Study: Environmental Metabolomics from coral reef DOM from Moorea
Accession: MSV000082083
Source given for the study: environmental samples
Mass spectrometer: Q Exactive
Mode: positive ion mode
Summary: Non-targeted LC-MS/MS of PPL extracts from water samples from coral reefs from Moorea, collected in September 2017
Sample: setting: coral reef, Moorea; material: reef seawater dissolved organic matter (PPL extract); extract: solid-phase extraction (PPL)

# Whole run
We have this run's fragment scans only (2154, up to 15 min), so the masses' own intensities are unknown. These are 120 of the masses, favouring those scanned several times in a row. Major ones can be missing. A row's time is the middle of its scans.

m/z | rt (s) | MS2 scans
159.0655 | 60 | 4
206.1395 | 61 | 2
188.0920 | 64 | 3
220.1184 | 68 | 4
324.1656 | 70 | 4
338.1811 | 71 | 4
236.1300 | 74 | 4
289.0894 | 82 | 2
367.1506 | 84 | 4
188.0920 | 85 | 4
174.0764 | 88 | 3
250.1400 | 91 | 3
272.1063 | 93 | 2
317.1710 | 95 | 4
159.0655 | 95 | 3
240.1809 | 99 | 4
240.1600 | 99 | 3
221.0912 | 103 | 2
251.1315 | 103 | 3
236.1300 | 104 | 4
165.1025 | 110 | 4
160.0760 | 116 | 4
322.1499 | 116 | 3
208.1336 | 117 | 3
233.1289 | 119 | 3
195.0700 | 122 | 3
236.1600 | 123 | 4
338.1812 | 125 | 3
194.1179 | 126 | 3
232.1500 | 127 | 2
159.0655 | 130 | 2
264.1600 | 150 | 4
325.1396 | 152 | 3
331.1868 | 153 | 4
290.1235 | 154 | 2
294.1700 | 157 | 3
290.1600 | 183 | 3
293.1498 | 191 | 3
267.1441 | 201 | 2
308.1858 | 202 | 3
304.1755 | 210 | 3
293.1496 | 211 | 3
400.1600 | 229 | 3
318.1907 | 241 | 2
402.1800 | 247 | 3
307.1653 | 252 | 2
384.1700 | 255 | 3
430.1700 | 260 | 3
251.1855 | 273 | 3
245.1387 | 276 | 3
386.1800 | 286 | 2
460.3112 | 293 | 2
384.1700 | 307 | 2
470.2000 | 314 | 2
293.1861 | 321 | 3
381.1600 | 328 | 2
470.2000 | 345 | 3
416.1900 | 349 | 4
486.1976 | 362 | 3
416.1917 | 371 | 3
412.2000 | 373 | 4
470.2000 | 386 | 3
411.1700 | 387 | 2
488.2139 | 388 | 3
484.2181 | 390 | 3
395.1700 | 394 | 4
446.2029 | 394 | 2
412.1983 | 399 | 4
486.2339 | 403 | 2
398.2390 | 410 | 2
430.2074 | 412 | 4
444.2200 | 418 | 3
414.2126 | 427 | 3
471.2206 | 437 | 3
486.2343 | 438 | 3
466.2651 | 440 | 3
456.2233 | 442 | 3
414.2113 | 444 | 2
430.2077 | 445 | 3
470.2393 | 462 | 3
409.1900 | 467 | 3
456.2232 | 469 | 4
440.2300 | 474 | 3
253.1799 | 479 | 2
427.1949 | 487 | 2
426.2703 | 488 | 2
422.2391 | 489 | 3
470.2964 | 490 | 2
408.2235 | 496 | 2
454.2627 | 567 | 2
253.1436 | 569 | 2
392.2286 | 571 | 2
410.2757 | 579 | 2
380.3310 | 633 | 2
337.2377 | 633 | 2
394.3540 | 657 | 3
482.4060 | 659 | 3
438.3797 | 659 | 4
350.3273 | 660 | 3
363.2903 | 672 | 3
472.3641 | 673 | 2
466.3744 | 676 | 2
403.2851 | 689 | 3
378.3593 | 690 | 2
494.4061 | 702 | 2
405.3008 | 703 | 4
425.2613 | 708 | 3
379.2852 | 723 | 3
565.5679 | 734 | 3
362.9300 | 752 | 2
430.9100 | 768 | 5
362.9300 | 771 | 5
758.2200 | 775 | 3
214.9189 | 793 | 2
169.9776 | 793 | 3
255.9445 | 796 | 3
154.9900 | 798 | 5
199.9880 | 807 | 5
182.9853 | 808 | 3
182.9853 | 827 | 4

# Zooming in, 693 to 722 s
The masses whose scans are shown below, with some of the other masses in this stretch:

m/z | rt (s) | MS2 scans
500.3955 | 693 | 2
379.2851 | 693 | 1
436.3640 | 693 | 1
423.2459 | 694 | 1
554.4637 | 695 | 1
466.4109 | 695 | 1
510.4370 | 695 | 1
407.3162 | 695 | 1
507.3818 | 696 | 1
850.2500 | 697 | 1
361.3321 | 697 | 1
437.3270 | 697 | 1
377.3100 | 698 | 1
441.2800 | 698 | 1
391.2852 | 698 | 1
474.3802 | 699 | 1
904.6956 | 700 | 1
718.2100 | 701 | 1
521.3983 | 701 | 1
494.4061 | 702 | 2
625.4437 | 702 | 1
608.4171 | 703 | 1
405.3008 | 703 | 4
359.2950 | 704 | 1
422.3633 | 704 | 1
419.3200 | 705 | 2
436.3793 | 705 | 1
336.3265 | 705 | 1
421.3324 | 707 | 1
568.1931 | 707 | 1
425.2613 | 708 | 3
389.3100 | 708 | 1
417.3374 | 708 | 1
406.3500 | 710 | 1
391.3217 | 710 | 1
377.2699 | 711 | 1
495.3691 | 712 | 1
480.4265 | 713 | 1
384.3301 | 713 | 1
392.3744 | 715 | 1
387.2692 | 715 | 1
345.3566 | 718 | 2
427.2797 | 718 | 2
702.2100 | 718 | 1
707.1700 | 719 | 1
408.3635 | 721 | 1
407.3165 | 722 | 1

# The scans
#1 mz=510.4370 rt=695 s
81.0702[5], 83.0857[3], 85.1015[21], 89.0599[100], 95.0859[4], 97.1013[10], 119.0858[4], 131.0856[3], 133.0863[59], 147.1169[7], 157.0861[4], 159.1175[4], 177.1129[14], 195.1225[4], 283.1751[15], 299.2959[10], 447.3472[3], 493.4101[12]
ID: C27H60NO7+; most likely C27H56O7 as [M+NH4]+. No structure assigned. Estimated probability 0.96. Class: Organooxygen compounds.
Peak formulas, by exact mass: 81.0702: C6H9+; 85.1015: C6H13+; 97.1013: C7H13+; 147.1169: C11H15+; 283.1751: C12H27O7+; 493.4101: C27H57O7+ loss of NH3
Ranked candidates for C27H56O7 [M+NH4]+: CCCCCCCCCCCCCCCOCCOCCOCCOCCOCCOCCO: 0.50; none of these: 0.50

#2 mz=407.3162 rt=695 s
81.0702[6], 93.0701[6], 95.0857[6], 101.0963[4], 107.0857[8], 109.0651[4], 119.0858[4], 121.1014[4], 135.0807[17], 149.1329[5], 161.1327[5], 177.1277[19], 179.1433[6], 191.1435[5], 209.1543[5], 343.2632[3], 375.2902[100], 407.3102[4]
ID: The ion is C25H43O4+. Estimated probability 0.97.
Peak formulas, by exact mass: 81.0702: C6H9+; 93.0701: C7H9+; 95.0857: C7H11+; 101.0963: C6H13O+; 107.0857: C8H11+; 109.0651: C7H9O+; 121.1014: C9H13+; 135.0807: C9H11O+; 149.1329: C11H17+; 161.1327: C12H17+; 177.1277: C12H17O+; 179.1433: C12H19O+; 191.1435: C13H19O+; 209.1543: C13H21O2+; 375.2902: C24H39O3+ loss of CH4O

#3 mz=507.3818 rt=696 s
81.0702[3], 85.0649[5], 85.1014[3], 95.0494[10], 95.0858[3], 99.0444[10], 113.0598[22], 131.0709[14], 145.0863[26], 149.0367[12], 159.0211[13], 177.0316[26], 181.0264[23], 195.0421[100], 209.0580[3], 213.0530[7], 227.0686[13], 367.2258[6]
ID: Low-mass fragments fit 145.0863 C7H13O3+, 131.0709 C6H11O3+, 113.0598 C6H9O2+, 99.0444 C5H7O2+, 95.0494 C6H7O+. Formula candidates: C27H56O6P+, score 0.31.

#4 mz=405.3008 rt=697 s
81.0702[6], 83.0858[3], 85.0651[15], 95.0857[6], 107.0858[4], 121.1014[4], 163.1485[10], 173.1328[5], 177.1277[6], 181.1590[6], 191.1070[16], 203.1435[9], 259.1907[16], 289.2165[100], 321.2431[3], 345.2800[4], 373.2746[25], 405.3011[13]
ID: The ion is C25H41O4+. Estimated probability 0.97.
Peak formulas, by exact mass: 81.0702: C6H9+; 85.0651: C5H9O+; 95.0857: C7H11+; 107.0858: C8H11+; 163.1485: C12H19+; 173.1328: C13H17+; 177.1277: C12H17O+; 181.1590: C12H21O+; 191.1070: C12H15O2+; 203.1435: C14H19O+; 259.1907: C14H27O4+; 289.2165: C19H29O2+; 373.2746: C24H37O3+ loss of CH4O; 405.3011: precursor

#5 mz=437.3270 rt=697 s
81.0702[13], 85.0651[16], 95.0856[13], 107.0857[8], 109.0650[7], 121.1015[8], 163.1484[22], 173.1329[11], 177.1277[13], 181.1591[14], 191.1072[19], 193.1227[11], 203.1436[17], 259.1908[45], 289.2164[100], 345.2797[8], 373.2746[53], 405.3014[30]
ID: C26H45O5+; most likely C26H44O5 as [M+H]+. No structure assigned. Estimated probability 0.85.
Peak formulas, by exact mass: 81.0702: C6H9+; 85.0651: C5H9O+; 95.0856: C7H11+; 107.0857: C8H11+; 109.0650: C7H9O+; 121.1015: C9H13+; 163.1484: C12H19+; 173.1329: C13H17+; 177.1277: C12H17O+; 181.1591: C12H21O+; 191.1072: C12H15O2+; 193.1227: C12H17O2+; 203.1436: C14H19O+; 259.1908: C14H27O4+; 289.2164: C19H29O2+; 345.2797: C23H37O2+ loss of C3H8O3; 373.2746: C24H37O3+; 405.3014: C25H41O4+ loss of CH4O

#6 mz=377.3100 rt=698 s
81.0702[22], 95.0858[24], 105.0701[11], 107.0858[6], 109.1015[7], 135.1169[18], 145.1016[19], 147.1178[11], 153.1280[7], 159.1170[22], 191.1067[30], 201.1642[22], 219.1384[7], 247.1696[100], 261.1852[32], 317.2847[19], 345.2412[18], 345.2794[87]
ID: Low-mass fragments fit 159.1170 C12H15+, 153.1280 C10H17O+, 145.1016 C11H13+, 135.1169 C10H15+, 109.1015 C8H13+, 107.0858 C8H11+, 105.0701 C8H9+, 95.0858 C7H11+, 81.0702 C6H9+.

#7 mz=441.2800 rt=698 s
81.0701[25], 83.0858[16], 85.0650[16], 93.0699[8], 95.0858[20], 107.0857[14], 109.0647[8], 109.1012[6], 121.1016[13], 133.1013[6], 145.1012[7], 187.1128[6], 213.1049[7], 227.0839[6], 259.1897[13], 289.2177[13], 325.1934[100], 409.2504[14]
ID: Low-mass fragments fit 145.1012 C11H13+, 133.1013 C10H13+, 121.1016 C9H13+, 109.1012 C8H13+, 109.0647 C7H9O+, 107.0857 C8H11+, 95.0858 C7H11+, 93.0699 C7H9+, 85.0650 C5H9O+, 83.0858 C6H11+, 81.0701 C6H9+.

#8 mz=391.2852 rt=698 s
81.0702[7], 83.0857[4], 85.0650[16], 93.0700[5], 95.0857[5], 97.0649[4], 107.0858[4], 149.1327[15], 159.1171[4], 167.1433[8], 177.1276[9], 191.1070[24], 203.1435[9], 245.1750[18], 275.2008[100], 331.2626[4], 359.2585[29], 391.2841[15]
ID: C24H39O4+; most likely C24H38O4 as [M+H]+. No structure assigned. Estimated probability 0.87.
Peak formulas, by exact mass: 81.0702: C6H9+; 83.0857: C6H11+; 85.0650: C5H9O+; 93.0700: C7H9+; 95.0857: C7H11+; 149.1327: C11H17+; 167.1433: C11H19O+; 177.1276: C12H17O+; 191.1070: C12H15O2+; 203.1435: C14H19O+; 245.1750: C13H25O4+; 275.2008: C18H27O2+; 359.2585: C23H35O3+ loss of CH4O; 391.2841: precursor

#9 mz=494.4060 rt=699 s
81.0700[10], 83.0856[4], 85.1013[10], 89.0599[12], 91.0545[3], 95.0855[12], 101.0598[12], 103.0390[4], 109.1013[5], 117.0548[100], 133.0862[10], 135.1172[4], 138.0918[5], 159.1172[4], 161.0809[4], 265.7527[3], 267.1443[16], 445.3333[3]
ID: [M+NH4]+ of C26H52O7; a weak lead is CCCCCCCCCCCCCCCOCCOCCOCCOCCOCC(=O)OC or something close to it. Estimated probability 0.66. Class: Carboxylic acids and derivatives.
Peak formulas, by exact mass: 81.0700: C6H9+; 85.1013: C6H13+; 95.0855: C7H11+; 101.0598: C5H9O2+; 103.0390: C4H7O3+; 109.1013: C8H13+; 117.0548: C5H9O3+; 135.1172: C10H15+; 161.0809: C7H13O4+; 267.1443: C11H23O7+

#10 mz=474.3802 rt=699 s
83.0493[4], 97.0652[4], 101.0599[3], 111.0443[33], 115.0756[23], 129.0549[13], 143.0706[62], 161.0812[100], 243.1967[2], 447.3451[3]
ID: C26H52NO6+; most likely C26H48O6 as [M+NH4]+. No structure assigned. Estimated probability 0.94.
Peak formulas, by exact mass: 83.0493: C5H7O+; 111.0443: C6H7O2+; 115.0756: C6H11O2+; 129.0549: C6H9O3+; 143.0706: C7H11O3+; 161.0812: C7H13O4+

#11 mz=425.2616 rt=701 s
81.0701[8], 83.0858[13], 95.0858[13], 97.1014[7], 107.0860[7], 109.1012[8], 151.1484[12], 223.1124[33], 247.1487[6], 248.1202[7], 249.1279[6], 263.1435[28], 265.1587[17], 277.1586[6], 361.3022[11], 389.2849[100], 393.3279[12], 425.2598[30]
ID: Mass differences fit HCl to 389.2849. Low-mass fragments fit 151.1484 C11H19+, 109.1012 C8H13+, 107.0860 C8H11+, 97.1014 C7H13+, 95.0858 C7H11+, 83.0858 C6H11+, 81.0701 C6H9+. Formula candidates: C28H38ClO+, score 0.19.

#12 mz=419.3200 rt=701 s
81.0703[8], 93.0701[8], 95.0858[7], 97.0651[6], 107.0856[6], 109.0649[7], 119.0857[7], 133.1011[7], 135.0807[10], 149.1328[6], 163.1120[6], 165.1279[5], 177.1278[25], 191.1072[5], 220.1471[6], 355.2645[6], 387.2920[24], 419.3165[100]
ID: Low-mass fragments fit 165.1279 C11H17O+, 163.1120 C11H15O+, 149.1328 C11H17+, 135.0807 C9H11O+, 133.1011 C10H13+, 119.0857 C9H11+, 109.0649 C7H9O+, 107.0856 C8H11+, 97.0651 C6H9O+, 95.0858 C7H11+, 93.0701 C7H9+, 81.0703 C6H9+.

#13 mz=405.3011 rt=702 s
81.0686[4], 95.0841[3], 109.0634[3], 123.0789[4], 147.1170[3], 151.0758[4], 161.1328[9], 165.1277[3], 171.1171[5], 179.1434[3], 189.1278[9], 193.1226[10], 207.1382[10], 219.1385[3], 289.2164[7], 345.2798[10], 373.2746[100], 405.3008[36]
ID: The ion is C25H41O4+. Estimated probability 0.91.
Peak formulas, by exact mass: 161.1328: C12H17+; 171.1171: C13H15+; 189.1278: C13H17O+; 193.1226: C12H17O2+; 207.1382: C13H19O2+; 289.2164: C19H29O2+; 345.2798: C23H37O2+ loss of C2H4O2; 373.2746: C24H37O3+ loss of CH4O; 405.3008: precursor

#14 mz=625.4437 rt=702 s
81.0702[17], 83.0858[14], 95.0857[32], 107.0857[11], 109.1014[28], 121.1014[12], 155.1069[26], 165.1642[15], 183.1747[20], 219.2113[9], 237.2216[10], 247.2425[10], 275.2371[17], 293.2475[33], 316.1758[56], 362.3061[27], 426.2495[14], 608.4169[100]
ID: C34H61N2O8+; most likely C34H57NO8 as [M+NH4]+. No structure assigned. Estimated probability 0.78.
Peak formulas, by exact mass: 81.0702: C6H9+; 83.0858: C6H11+; 95.0857: C7H11+; 107.0857: C8H11+; 109.1014: C8H13+; 121.1014: C9H13+; 155.1069: C9H15O2+; 165.1642: C12H21+; 183.1747: C12H23O+; 219.2113: C16H27+; 237.2216: C16H29O+; 247.2425: C18H31+; 275.2371: C19H31O+; 293.2475: C19H33O2+; 316.1758: C15H26NO6+; 362.3061: C23H40NO2+; 426.2495: C22H36NO7+; 608.4169: C34H58NO8+ loss of NH3

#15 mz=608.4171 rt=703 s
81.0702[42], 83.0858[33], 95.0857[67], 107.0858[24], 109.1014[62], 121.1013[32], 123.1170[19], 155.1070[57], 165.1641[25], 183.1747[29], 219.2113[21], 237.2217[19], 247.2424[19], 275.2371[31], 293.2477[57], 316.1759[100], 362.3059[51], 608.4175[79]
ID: Comes out with scan 14, and the two masses fit one molecule, C34H57NO8, as [M+NH4]+ there and [M+H]+ here. That would make the ion C34H58NO8+.
Peak formulas, by exact mass: 81.0702: C6H9+; 83.0858: C6H11+; 95.0857: C7H11+; 107.0858: C8H11+; 109.1014: C8H13+; 121.1013: C9H13+; 123.1170: C9H15+; 155.1070: C9H15O2+; 165.1641: C12H21+; 183.1747: C12H23O+; 219.2113: C16H27+; 237.2217: C16H29O+; 247.2424: C18H31+; 275.2371: C19H31O+; 293.2477: C19H33O2+; 316.1759: C15H26NO6+; 362.3059: C23H40NO2+; 608.4175: precursor

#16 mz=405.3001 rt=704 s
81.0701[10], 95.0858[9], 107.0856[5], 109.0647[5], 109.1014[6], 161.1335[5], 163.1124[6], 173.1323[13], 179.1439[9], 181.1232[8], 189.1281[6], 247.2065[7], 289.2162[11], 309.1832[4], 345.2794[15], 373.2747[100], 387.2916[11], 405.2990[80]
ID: The ion is C25H41O4+. Estimated probability 0.91.
Peak formulas, by exact mass: 81.0701: C6H9+; 95.0858: C7H11+; 107.0856: C8H11+; 109.0647: C7H9O+; 109.1014: C8H13+; 161.1335: C12H17+; 163.1124: C11H15O+; 173.1323: C13H17+; 179.1439: C12H19O+; 181.1232: C11H17O2+; 189.1281: C13H17O+; 247.2065: C17H27O+; 289.2162: C19H29O2+; 345.2794: C23H37O2+ loss of C2H4O2; 373.2747: C24H37O3+ loss of CH4O; 405.2990: precursor

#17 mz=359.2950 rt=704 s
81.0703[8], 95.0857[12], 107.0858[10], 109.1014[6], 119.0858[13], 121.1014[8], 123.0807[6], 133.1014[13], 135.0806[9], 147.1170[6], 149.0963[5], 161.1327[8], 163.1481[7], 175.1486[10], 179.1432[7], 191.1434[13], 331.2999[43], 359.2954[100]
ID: The ion is C24H39O2+. Estimated probability 1.00.
Peak formulas, by exact mass: 81.0703: C6H9+; 95.0857: C7H11+; 107.0858: C8H11+; 109.1014: C8H13+; 119.0858: C9H11+; 121.1014: C9H13+; 123.0807: C8H11O+; 133.1014: C10H13+; 135.0806: C9H11O+; 147.1170: C11H15+; 149.0963: C10H13O+; 161.1327: C12H17+; 163.1481: C12H19+; 175.1486: C13H19+; 179.1432: C12H19O+; 191.1434: C13H19O+; 331.2999: C23H39O+ loss of CO; 359.2954: precursor

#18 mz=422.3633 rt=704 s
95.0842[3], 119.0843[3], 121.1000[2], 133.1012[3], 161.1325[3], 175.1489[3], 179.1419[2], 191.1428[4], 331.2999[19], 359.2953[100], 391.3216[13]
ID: The ion is C26H48NO3+. Estimated probability 0.97.
Peak formulas, by exact mass: 331.2999: C23H39O+ loss of C3H9NO2; 359.2953: C24H39O2+; 391.3216: C25H43O3+ loss of CH5N

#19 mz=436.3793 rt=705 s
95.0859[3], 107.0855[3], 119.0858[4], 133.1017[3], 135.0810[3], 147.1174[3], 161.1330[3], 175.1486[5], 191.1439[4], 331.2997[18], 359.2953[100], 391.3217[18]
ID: Tentative composition C27H50NO3+. Estimated probability 0.85.
Peak formulas, by exact mass: 175.1486: C13H19+; 191.1439: C13H19O+; 331.2997: C23H39O+; 359.2953: C24H39O2+; 391.3217: C25H43O3+ loss of C2H7N

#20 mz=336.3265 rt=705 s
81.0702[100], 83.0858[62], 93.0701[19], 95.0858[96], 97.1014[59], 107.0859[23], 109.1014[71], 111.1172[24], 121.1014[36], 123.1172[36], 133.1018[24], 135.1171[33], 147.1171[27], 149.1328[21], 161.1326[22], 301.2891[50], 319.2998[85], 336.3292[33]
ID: C22H42NO+; most likely C22H41NO as [M+H]+. No structure assigned. Estimated probability 0.95.
Peak formulas, by exact mass: 81.0702: C6H9+; 83.0858: C6H11+; 93.0701: C7H9+; 95.0858: C7H11+; 97.1014: C7H13+; 107.0859: C8H11+; 109.1014: C8H13+; 111.1172: C8H15+; 121.1014: C9H13+; 123.1172: C9H15+; 133.1018: C10H13+; 135.1171: C10H15+; 147.1171: C11H15+; 149.1328: C11H17+; 161.1326: C12H17+; 301.2891: C22H37+ loss of H2O + NH3; 319.2998: C22H39O+ loss of NH3; 336.3292: precursor

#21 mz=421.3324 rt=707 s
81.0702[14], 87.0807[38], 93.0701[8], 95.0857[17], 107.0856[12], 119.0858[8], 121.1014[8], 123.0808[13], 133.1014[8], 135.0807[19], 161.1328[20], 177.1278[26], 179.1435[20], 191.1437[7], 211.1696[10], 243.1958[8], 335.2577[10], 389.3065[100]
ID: The ion is C26H45O4+. Estimated probability 0.99.
Peak formulas, by exact mass: 81.0702: C6H9+; 87.0807: C5H11O+; 93.0701: C7H9+; 95.0857: C7H11+; 107.0856: C8H11+; 119.0858: C9H11+; 121.1014: C9H13+; 123.0808: C8H11O+; 133.1014: C10H13+; 135.0807: C9H11O+; 161.1328: C12H17+; 177.1278: C12H17O+; 179.1435: C12H19O+; 191.1437: C13H19O+; 211.1696: C13H23O2+; 243.1958: C14H27O3+; 335.2577: C21H35O3+ loss of C5H10O; 389.3065: C25H41O3+ loss of CH4O

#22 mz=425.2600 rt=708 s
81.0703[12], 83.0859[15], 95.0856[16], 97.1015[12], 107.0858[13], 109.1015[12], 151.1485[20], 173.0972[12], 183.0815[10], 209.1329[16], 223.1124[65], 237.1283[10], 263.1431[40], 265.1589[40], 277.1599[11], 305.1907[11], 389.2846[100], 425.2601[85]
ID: Low-mass fragments fit 151.1485 C11H19+, 109.1015 C8H13+, 107.0858 C8H11+, 97.1015 C7H13+, 95.0856 C7H11+, 83.0859 C6H11+, 81.0703 C6H9+.

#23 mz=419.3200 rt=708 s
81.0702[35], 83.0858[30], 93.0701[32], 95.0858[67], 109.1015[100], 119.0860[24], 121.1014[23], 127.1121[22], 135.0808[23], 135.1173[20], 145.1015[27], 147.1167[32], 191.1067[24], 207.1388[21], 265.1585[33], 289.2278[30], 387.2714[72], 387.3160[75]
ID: Low-mass fragments fit 147.1167 C11H15+, 145.1015 C11H13+, 135.1173 C10H15+, 135.0808 C9H11O+, 127.1121 C8H15O+, 121.1014 C9H13+, 119.0860 C9H11+, 109.1015 C8H13+, 95.0858 C7H11+, 93.0701 C7H9+, 83.0858 C6H11+, 81.0702 C6H9+.

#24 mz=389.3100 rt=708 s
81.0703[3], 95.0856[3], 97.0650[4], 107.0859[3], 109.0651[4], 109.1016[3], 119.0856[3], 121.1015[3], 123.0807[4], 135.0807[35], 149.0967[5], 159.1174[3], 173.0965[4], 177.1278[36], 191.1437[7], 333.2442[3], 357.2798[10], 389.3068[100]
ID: Low-mass fragments fit 159.1174 C12H15+, 149.0967 C10H13O+, 135.0807 C9H11O+, 123.0807 C8H11O+, 121.1015 C9H13+, 119.0856 C9H11+, 109.1016 C8H13+, 109.0651 C7H9O+, 107.0859 C8H11+, 97.0650 C6H9O+, 95.0856 C7H11+, 81.0703 C6H9+.

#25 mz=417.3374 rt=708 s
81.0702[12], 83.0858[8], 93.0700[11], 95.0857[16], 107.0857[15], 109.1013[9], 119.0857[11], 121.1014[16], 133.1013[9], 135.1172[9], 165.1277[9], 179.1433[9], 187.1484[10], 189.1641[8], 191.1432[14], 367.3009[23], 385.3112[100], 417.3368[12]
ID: The ion is C27H45O3+. Estimated probability 1.00.
Peak formulas, by exact mass: 81.0702: C6H9+; 83.0858: C6H11+; 93.0700: C7H9+; 95.0857: C7H11+; 107.0857: C8H11+; 109.1013: C8H13+; 119.0857: C9H11+; 121.1014: C9H13+; 133.1013: C10H13+; 135.1172: C10H15+; 165.1277: C11H17O+; 179.1433: C12H19O+; 187.1484: C14H19+; 189.1641: C14H21+; 191.1432: C13H19O+; 367.3009: C26H39O+; 385.3112: C26H41O2+ loss of CH4O; 417.3368: precursor

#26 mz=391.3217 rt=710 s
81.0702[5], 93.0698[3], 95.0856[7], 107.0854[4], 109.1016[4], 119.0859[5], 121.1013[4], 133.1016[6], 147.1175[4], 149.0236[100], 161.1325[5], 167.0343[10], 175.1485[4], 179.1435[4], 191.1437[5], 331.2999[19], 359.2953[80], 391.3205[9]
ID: The ion is C25H43O3+.

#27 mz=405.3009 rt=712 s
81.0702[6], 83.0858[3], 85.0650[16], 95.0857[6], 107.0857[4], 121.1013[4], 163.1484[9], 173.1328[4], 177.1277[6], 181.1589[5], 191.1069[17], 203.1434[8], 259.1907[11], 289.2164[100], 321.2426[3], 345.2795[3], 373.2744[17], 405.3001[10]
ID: The ion is C25H41O4+. Estimated probability 0.97.
Peak formulas, by exact mass: 81.0702: C6H9+; 85.0650: C5H9O+; 95.0857: C7H11+; 163.1484: C12H19+; 173.1328: C13H17+; 177.1277: C12H17O+; 181.1589: C12H21O+; 191.1069: C12H15O2+; 203.1434: C14H19O+; 259.1907: C14H27O4+; 289.2164: C19H29O2+; 373.2744: C24H37O3+ loss of CH4O; 405.3001: precursor

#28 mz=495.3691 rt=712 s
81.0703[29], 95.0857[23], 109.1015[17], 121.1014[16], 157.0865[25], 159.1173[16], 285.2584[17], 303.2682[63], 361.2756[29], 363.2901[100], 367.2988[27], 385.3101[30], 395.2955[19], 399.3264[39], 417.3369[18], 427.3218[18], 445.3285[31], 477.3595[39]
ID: The ion is C29H51O6+. Estimated probability 0.98.
Peak formulas, by exact mass: 81.0703: C6H9+; 95.0857: C7H11+; 109.1015: C8H13+; 121.1014: C9H13+; 157.0865: C8H13O3+; 159.1173: C12H15+; 285.2584: C21H33+; 303.2682: C21H35O+; 363.2901: C23H39O3+; 385.3101: C26H41O2+; 395.2955: C27H39O2+; 399.3264: C27H43O2+; 417.3369: C27H45O3+ loss of C2H6O3; 427.3218: C28H43O3+; 477.3595: C29H49O5+ loss of H2O

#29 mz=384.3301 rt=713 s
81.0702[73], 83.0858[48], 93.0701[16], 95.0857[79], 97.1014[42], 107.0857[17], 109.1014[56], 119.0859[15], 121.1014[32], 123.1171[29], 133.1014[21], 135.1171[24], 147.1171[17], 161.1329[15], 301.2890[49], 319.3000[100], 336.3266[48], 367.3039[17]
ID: C23H46NOS+; most likely C23H45NOS as [M+H]+. No structure assigned. Estimated probability 0.85.
Peak formulas, by exact mass: 81.0702: C6H9+; 83.0858: C6H11+; 93.0701: C7H9+; 95.0857: C7H11+; 97.1014: C7H13+; 107.0857: C8H11+; 109.1014: C8H13+; 119.0859: C9H11+; 121.1014: C9H13+; 123.1171: C9H15+; 133.1014: C10H13+; 135.1171: C10H15+; 147.1171: C11H15+; 161.1329: C12H17+; 301.2890: C22H37+; 319.3000: C22H39O+; 336.3266: C22H42NO+ loss of CH4S; 367.3039: C23H43OS+ loss of NH3

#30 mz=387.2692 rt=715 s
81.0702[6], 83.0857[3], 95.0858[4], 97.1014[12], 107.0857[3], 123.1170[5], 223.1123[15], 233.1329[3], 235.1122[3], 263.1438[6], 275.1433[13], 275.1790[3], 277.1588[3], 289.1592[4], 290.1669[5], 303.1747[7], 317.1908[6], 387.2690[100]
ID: The ion is best explained as C28H35O+.
Peak formulas, by exact mass: 81.0702: C6H9+; 83.0857: C6H11+; 95.0858: C7H11+; 97.1014: C7H13+; 107.0857: C8H11+; 123.1170: C9H15+; 223.1123: C16H15O+; 233.1329: C18H17+; 235.1122: C17H15O+; 263.1438: C19H19O+; 275.1433: C20H19O+; 275.1790: C21H23+; 277.1588: C20H21O+; 289.1592: C21H21O+ loss of C7H14; 290.1669: C21H22O+•; 303.1747: C22H23O+ loss of C6H12; 317.1908: C23H25O+ loss of C5H10; 387.2690: precursor

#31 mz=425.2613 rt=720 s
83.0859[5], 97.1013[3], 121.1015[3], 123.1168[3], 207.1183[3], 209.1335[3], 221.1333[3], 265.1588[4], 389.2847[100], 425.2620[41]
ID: Mass differences fit HCl to 389.2847. Low-mass fragments fit 83.0859 C6H11+.

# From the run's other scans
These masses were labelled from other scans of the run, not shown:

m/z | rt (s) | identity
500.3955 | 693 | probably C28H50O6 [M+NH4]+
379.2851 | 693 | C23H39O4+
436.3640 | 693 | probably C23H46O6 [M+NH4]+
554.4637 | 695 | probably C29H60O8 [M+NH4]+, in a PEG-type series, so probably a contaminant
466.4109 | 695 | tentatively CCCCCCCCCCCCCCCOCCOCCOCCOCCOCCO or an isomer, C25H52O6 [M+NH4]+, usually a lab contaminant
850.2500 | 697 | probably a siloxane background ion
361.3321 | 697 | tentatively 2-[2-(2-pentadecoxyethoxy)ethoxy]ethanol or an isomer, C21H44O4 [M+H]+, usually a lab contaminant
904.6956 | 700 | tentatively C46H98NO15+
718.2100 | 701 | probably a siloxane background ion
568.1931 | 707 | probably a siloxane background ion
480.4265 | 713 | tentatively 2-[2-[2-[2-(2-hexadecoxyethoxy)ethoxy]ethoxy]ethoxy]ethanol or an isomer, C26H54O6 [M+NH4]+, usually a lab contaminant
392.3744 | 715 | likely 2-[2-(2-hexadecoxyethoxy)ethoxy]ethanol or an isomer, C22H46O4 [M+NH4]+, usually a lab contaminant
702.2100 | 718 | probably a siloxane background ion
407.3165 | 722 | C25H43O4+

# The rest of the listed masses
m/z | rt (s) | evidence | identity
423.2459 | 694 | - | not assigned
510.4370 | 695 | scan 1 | probably C27H56O7 [M+NH4]+, in a PEG-type series, so probably a contaminant
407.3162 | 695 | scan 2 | C25H43O4+
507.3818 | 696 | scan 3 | not assigned
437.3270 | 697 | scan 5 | probably C26H44O5 [M+H]+
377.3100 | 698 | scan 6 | not assigned
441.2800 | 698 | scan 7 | not assigned
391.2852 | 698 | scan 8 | probably C24H38O4 [M+H]+
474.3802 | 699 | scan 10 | probably C26H48O6 [M+NH4]+
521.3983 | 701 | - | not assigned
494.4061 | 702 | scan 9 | tentatively CCCCCCCCCCCCCCCOCCOCCOCCOCCOCC(=O)OC or an isomer, C26H52O7 [M+NH4]+, usually a lab contaminant
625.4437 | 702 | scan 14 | probably C34H57NO8 [M+NH4]+
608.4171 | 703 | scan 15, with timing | probably [M+H]+ of the molecule that gives 625.4437 (C34H57NO8)
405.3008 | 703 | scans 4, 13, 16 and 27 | C25H41O4+
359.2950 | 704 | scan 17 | C24H39O2+
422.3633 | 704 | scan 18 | C26H48NO3+
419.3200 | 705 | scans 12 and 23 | not assigned
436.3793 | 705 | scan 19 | tentatively C27H50NO3+
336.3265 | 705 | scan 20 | probably C22H41NO [M+H]+
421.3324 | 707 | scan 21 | C26H45O4+
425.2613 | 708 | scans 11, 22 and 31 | not assigned
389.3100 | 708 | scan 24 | not assigned
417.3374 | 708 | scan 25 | C27H45O3+
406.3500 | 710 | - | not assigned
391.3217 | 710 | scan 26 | probably C25H43O3+
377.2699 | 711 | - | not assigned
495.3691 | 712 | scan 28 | C29H51O6+
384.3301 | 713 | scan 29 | probably C23H45NOS [M+H]+
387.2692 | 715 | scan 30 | C28H35O+
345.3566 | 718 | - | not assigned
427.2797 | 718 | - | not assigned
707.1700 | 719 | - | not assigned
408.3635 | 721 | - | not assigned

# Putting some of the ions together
- At 702 s, 2 masses probably come from one molecule, C34H57NO8: 625.4437 [M+NH4]+ and 608.4171 [M+H]+.